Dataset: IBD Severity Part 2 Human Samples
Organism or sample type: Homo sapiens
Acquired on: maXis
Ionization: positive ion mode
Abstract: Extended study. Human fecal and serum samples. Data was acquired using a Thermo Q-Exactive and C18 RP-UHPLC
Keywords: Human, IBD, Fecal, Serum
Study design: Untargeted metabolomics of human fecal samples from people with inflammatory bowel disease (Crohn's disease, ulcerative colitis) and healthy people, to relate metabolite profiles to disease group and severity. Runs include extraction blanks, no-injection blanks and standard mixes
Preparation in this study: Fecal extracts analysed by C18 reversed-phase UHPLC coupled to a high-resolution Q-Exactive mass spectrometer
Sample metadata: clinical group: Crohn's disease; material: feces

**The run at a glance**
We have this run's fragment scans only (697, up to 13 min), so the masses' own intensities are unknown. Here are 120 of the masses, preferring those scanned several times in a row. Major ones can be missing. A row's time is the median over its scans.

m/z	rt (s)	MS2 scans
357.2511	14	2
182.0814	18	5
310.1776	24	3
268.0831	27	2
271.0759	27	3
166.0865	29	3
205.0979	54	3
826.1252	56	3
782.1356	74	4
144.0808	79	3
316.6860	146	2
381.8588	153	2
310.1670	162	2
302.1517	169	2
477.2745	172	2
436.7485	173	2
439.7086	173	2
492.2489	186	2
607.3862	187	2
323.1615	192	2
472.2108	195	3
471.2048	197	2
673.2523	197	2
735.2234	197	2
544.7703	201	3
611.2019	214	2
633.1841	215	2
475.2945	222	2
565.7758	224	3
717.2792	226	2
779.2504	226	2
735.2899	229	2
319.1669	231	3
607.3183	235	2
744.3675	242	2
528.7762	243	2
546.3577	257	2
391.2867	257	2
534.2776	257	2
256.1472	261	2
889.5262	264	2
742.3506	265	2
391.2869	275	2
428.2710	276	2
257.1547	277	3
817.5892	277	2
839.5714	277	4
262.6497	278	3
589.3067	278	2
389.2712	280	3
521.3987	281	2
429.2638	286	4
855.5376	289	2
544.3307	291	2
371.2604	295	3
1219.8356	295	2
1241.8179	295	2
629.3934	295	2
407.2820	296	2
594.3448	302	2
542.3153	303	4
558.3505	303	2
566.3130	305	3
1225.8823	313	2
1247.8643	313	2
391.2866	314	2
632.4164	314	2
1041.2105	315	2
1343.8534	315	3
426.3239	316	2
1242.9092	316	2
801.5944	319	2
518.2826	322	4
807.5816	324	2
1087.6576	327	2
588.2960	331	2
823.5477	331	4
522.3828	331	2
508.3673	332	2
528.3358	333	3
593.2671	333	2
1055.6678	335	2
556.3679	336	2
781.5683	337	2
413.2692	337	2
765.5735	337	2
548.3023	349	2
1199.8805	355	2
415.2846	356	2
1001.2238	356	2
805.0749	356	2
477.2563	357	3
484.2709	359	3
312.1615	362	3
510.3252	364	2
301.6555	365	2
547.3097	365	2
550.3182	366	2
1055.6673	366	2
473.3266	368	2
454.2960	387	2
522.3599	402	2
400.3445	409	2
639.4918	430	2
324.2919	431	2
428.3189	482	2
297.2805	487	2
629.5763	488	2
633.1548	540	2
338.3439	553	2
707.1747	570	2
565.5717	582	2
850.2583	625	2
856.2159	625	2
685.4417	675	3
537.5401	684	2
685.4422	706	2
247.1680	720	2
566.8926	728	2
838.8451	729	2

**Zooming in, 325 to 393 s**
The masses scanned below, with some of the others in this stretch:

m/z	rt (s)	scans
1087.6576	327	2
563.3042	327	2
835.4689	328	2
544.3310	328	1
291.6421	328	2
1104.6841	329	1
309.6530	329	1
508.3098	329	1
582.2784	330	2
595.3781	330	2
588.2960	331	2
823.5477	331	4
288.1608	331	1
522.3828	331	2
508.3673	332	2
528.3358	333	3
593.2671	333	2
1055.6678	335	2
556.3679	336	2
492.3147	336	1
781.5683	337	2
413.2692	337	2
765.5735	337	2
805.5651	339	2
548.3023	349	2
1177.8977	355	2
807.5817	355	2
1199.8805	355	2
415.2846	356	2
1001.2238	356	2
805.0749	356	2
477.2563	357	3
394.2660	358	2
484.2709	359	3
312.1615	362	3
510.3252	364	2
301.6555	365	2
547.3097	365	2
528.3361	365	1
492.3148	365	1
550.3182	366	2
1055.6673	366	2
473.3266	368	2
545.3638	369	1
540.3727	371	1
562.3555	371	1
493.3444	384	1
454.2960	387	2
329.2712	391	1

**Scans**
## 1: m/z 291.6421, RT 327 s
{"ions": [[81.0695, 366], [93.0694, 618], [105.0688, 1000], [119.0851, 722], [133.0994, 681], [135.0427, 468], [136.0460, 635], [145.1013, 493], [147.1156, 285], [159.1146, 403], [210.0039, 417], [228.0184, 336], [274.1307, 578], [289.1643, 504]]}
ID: Low-mass fragments fit 81.0695 C6H9+.

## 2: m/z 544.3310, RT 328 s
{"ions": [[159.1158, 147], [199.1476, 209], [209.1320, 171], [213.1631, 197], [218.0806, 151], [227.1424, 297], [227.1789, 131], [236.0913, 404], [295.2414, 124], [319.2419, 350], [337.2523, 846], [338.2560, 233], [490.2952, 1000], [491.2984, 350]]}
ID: The ion is C31H46NO7+. Confidence 0.99.
Fragment ions: 490.2952 = C31H40NO4+; 337.2523 = C24H33O+; 319.2419 = C24H31+; 295.2414 = C22H31+; 236.0913 = C12H14NO4+; 227.1789 = C17H23+; 227.1424 = C16H19O+; 218.0806 = C12H12NO3+; 213.1631 = C16H21+; 209.1320 = C16H17+; 199.1476 = C15H19+; 159.1158 = C12H15+

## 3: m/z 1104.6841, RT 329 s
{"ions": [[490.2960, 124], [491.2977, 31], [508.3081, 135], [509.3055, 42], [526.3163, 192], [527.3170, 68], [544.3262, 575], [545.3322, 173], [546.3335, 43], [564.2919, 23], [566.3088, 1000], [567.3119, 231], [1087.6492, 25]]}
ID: The ion is C62H94N3O14+. Another ion of the same compound would help confirm this. Some main peaks are unassigned, so the spectrum may be mixed.

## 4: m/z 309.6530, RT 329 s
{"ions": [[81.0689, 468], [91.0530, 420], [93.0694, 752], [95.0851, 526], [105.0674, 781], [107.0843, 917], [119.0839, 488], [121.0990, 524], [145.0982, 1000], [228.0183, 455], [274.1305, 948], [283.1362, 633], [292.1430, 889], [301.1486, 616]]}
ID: Low-mass fragments fit 107.0843 C8H11+, 95.0851 C7H11+, 93.0694 C7H9+, 91.0530 C7H7+, 81.0689 C6H9+. Often a marker: 91.0530 (benzyl or tropylium); isomers are possible.

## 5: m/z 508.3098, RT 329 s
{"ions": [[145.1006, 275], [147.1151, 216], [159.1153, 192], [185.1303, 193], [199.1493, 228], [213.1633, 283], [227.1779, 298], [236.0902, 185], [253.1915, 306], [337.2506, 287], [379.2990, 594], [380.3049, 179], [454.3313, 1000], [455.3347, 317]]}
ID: Tentative composition C31H42NO5+. Another ion of the same compound would help confirm this. Confidence 0.75.
Fragment ions: 379.2990 = C27H39O+; 337.2506 = C24H33O+; 253.1915 = C19H25+; 236.0902 = C12H14NO4+; 227.1779 = C17H23+; 213.1633 = C16H21+; 185.1303 = C14H17+; 159.1153 = C12H15+; 147.1151 = C11H15+; 145.1006 = C11H13+

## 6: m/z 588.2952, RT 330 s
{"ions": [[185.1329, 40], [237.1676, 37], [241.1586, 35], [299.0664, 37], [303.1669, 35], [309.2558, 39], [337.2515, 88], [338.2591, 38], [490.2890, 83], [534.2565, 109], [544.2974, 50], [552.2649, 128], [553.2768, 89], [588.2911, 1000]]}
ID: Precursor loses 2 H2O to 552.2649, CO2 to 544.2974, 3 H2O to 534.2565.

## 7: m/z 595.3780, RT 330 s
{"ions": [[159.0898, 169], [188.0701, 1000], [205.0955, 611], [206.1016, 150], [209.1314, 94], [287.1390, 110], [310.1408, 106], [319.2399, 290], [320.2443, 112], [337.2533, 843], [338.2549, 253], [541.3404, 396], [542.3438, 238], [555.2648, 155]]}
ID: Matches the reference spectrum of Trp-CA. Formula C35H50N2O6, ion [M+H]+, structure CC(CCC(=O)NC(Cc1c[nH]c2ccccc12)C(=O)O)C1CCC2C3C(O)CC4CC(O)CCC4(C)C3CC(O)C12C.
Fragment ions: 542.3438 = C32H48NO6+; 541.3404 = C35H45N2O3+; 319.2399 = C24H31+; 209.1314 = C16H17+; 205.0955 = C11H13N2O2+ from *NC(Cc1c[nH]c2ccccc12)C(=O)O; 188.0701 = C11H10NO2+ from *C(Cc1c[nH]c2ccccc12)C(=O)O; 159.0898 = C10H11N2+ tryptophan immonium

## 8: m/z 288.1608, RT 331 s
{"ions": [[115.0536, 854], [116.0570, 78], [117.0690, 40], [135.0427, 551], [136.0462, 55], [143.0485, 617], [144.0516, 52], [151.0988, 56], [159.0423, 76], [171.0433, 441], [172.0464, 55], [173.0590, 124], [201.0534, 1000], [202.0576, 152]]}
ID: The ion is C17H22NO3+. Confidence 1.00. Likely class: Benzodioxoles.
Fragment ions: 201.0534 = C12H9O3+; 173.0590 = C11H9O2+; 171.0433 = C11H7O2+; 159.0423 = C10H7O2+; 143.0485 = C10H7O+; 135.0427 = C8H7O2+; 115.0536 = C9H7+

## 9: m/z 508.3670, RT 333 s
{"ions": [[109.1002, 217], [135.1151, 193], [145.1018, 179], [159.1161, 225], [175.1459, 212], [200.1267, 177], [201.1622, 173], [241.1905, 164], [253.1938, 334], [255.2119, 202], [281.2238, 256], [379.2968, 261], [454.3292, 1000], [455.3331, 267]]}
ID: Ion C29H50NO6+, likely [M+H]+ of C29H49NO6; structure open. Confidence 0.93. Likely class: Steroids and steroid derivatives.
Fragment ions: 454.3292 = C29H44NO3+; 379.2968 = C27H39O+; 253.1938 = C19H25+; 201.1622 = C15H21+; 200.1267 = C10H18NO3+; 175.1459 = C13H19+; 159.1161 = C12H15+; 135.1151 = C10H15+; 109.1002 = C8H13+
Chance of each structure for C29H49NO6 [M+H]+: CC(CCCC(C)C1CCC2C3C(O)CC4CC(O)CCC4(C)C3CC(O)C12C)C(=O)NCC(=O)O (in silico): 0.16; none of these: 0.84

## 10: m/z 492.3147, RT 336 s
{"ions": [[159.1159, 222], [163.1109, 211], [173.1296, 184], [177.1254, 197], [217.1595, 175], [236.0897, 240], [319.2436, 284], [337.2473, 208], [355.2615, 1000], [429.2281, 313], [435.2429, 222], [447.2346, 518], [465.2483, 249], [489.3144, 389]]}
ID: Low-mass fragments fit 159.1159 C12H15+.

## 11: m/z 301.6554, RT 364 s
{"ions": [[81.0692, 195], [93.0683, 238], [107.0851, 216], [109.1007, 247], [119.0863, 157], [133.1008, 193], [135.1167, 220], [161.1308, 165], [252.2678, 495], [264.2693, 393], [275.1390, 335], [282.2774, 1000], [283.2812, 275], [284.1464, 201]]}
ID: Low-mass fragments fit 81.0692 C6H9+.

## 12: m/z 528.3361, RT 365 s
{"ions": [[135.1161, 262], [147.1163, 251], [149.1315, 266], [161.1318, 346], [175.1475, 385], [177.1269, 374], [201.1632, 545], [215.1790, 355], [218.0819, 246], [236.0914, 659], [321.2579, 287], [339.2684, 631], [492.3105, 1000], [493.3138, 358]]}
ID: Tentatively CC(CCC(=O)Nc1ccc(O)c(C(=O)O)c1)C1CCC2C3C(O)CC4CC(O)CCC4(C)C3CCC12C or a related isomer (C31H45NO6, [M+H]+). Confidence 0.51.
Fragment ions: 492.3105 = C31H42NO4+; 236.0914 = C12H14NO4+; 215.1790 = C16H23+; 201.1632 = C15H21+; 177.1269 = C12H17O+; 175.1475 = C13H19+; 161.1318 = C12H17+; 149.1315 = C11H17+; 147.1163 = C11H15+; 135.1161 = C10H15+
Chance of each structure for C31H45NO6 [M+H]+: CC(CCC(=O)Nc1ccc(O)c(C(=O)O)c1)C1CCC2C3C(O)CC4CC(O)CCC4(C)C3CCC12C: 0.21; none of these: 0.79

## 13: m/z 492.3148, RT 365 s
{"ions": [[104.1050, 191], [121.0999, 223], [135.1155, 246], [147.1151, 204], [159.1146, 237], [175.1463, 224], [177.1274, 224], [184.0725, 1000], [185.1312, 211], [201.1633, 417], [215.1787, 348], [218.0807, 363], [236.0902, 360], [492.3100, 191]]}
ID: Appears at about the same time as scan 12, and the two masses fit one molecule, C31H45NO6, as [M+H]+ there and [M+H-2H2O]+ here. From this scan alone: Low-mass fragments fit 135.1155 C10H15+, 121.0999 C9H13+.

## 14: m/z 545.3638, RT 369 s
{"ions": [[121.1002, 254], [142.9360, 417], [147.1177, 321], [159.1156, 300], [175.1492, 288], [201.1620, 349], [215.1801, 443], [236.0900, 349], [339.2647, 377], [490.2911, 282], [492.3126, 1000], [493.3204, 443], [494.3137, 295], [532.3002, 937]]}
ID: Comes out with scan 12, and together they fit one molecule, C31H45NO6, as [M+H]+ there and [M+NH4]+ here. Without that clue: Low-mass fragments fit 159.1156 C12H15+, 121.1002 C9H13+.

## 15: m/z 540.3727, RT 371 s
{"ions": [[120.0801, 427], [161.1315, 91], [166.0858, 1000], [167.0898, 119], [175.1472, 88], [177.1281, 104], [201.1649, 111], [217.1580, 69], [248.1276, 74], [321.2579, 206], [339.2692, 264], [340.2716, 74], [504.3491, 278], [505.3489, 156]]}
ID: [M+H]+ of C33H49NO5, probably Phe-DCA, CC(CCC(=O)NC(Cc1ccccc1)C(=O)O)C1CCC2C3CCC4CC(O)CCC4(C)C3CC(O)C12C. Confidence 0.71. Likely class: Steroids and steroid derivatives.
Fragment ions: 505.3489 = C33H47NO3+•; 248.1276 = C14H18NO3+ from *C(C)CCC(=O)NC(Cc1ccccc1)C(=O)O; 217.1580 = C15H21O+; 175.1472 = C13H19+; 166.0858 = C9H12NO2+ from *NC(Cc1ccccc1)C(=O)O; 161.1315 = C12H17+; 120.0801 = C8H10N+ phenylalanine immonium
Chance of each structure for C33H49NO5 [M+H]+: Phe-DCA, CC(CCC(=O)NC(Cc1ccccc1)C(=O)O)C1CCC2C3CCC4CC(O)CCC4(C)C3CC(O)C12C: 0.71; Phenylalanine conjugated chenodeoxycholic acid, CC(CCC(=O)NC(Cc1ccccc1)C(=O)O)C1CCC2C3C(O)CC4CC(O)CCC4(C)C3CCC12C: 0.04; none of these: 0.25

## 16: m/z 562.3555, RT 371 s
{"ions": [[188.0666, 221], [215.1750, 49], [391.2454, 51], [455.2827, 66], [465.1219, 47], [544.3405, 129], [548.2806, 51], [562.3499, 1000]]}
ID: Appears at about the same time as scan 15, and the two masses fit one molecule, C33H49NO5, as [M+H]+ there and [M+Na]+ here. Going by this scan only: Likely Phenylalanine conjugated chenodeoxycholic acid, CC(CCC(=O)NC(Cc1ccccc1)C(=O)O)C1CCC2C3C(O)CC4CC(O)CCC4(C)C3CCC12C or a close isomer (C33H49NO5, [M+Na]+). Confidence 0.77. Likely class: Steroids and steroid derivatives. This scan alone may not settle the call.
Fragment ions: 562.3499 = precursor; 188.0666 = C9H11NNaO2+

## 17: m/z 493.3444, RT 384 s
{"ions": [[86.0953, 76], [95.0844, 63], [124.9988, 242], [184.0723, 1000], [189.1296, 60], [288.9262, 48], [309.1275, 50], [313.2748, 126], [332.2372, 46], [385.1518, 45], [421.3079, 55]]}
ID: Precursor loses C6H12O6 to 313.2748. Low-mass fragments fit 95.0844 C7H11+, 86.0953 C5H12N+.

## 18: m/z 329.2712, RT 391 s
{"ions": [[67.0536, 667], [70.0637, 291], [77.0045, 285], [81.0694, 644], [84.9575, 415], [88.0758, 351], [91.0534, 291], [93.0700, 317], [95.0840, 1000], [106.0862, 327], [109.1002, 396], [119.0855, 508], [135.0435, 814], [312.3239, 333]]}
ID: Low-mass fragments fit 119.0855 C9H11+, 109.1002 C8H13+, 106.0862 C4H12NO2+, 93.0700 C7H9+, 91.0534 C7H7+, 88.0758 C4H10NO+, 81.0694 C6H9+, 70.0637 C4H8N+, 67.0536 C5H7+. Often a marker: 91.0534 (benzyl or tropylium), 70.0637 (proline immonium); isomers are possible.

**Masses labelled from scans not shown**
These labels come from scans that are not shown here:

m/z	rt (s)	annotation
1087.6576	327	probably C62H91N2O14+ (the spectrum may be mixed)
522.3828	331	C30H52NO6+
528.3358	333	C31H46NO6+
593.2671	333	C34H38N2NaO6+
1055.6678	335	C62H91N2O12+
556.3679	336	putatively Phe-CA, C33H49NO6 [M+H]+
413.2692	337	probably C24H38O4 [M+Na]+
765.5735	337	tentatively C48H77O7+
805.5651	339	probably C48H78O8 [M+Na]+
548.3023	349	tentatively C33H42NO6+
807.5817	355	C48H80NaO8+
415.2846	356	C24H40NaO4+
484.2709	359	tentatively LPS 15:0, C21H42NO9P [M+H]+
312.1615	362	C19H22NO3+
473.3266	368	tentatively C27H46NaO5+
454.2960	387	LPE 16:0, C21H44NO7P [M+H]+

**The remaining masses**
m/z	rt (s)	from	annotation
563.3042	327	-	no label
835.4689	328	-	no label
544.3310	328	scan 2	C31H46NO7+
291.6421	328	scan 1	no label
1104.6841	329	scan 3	probably C62H94N3O14+ (the spectrum may be mixed)
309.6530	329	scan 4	no label
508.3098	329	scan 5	tentatively C31H42NO5+
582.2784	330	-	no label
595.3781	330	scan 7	putatively Trp-CA, C35H50N2O6 [M+H]+
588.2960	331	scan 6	no label
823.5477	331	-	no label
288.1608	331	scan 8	C17H22NO3+
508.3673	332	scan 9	probably C29H49NO6 [M+H]+
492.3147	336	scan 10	no label
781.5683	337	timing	probably [2M+H]+ of the molecule that gives 413.2692 (C24H38O4)
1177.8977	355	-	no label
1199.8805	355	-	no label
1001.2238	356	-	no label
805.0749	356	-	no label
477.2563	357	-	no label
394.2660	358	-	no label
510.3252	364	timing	probably [M+H-H2O]+ of the molecule that gives 528.3361 (C31H45NO6)
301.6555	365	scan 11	no label
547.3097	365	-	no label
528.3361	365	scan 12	tentatively CC(CCC(=O)Nc1ccc(O)c(C(=O)O)c1)C1CCC2C3C(O)CC4CC(O)CCC4(C)C3CCC12C or an isomer, C31H45NO6 [M+H]+
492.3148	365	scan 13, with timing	probably [M+H-2H2O]+ of the molecule that gives 528.3361 (C31H45NO6)
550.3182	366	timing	probably [M+Na]+ of the molecule that gives 528.3361 (C31H45NO6)
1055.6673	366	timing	probably [2M+H]+ of the molecule that gives 528.3361 (C31H45NO6)
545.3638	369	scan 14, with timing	probably [M+NH4]+ of the molecule that gives 528.3361 (C31H45NO6)
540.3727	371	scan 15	likely Phe-DCA, C33H49NO5 [M+H]+
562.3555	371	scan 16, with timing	likely Phenylalanine conjugated chenodeoxycholic acid or an isomer, C33H49NO5 [M+Na]+, though it may just be [M+Na]+ of the molecule that gives 540.3727 (likely Phe-DCA)
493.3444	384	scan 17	no label
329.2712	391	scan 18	no label

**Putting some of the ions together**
- At 337 s, 2 masses probably come from one molecule, C24H38O4: 413.2692 [M+Na]+ and 781.5683 [2M+H]+.
- At 365 s, 6 masses probably come from one molecule, tentatively CC(CCC(=O)Nc1ccc(O)c(C(=O)O)c1)C1CCC2C3C(O)CC4CC(O)CCC4(C)C3CCC12C or an isomer (C31H45NO6): 528.3361 [M+H]+, 550.3182 [M+Na]+, 545.3638 [M+NH4]+, 510.3252 [M+H-H2O]+, 492.3148 [M+H-2H2O]+ and 1055.6673 [2M+H]+.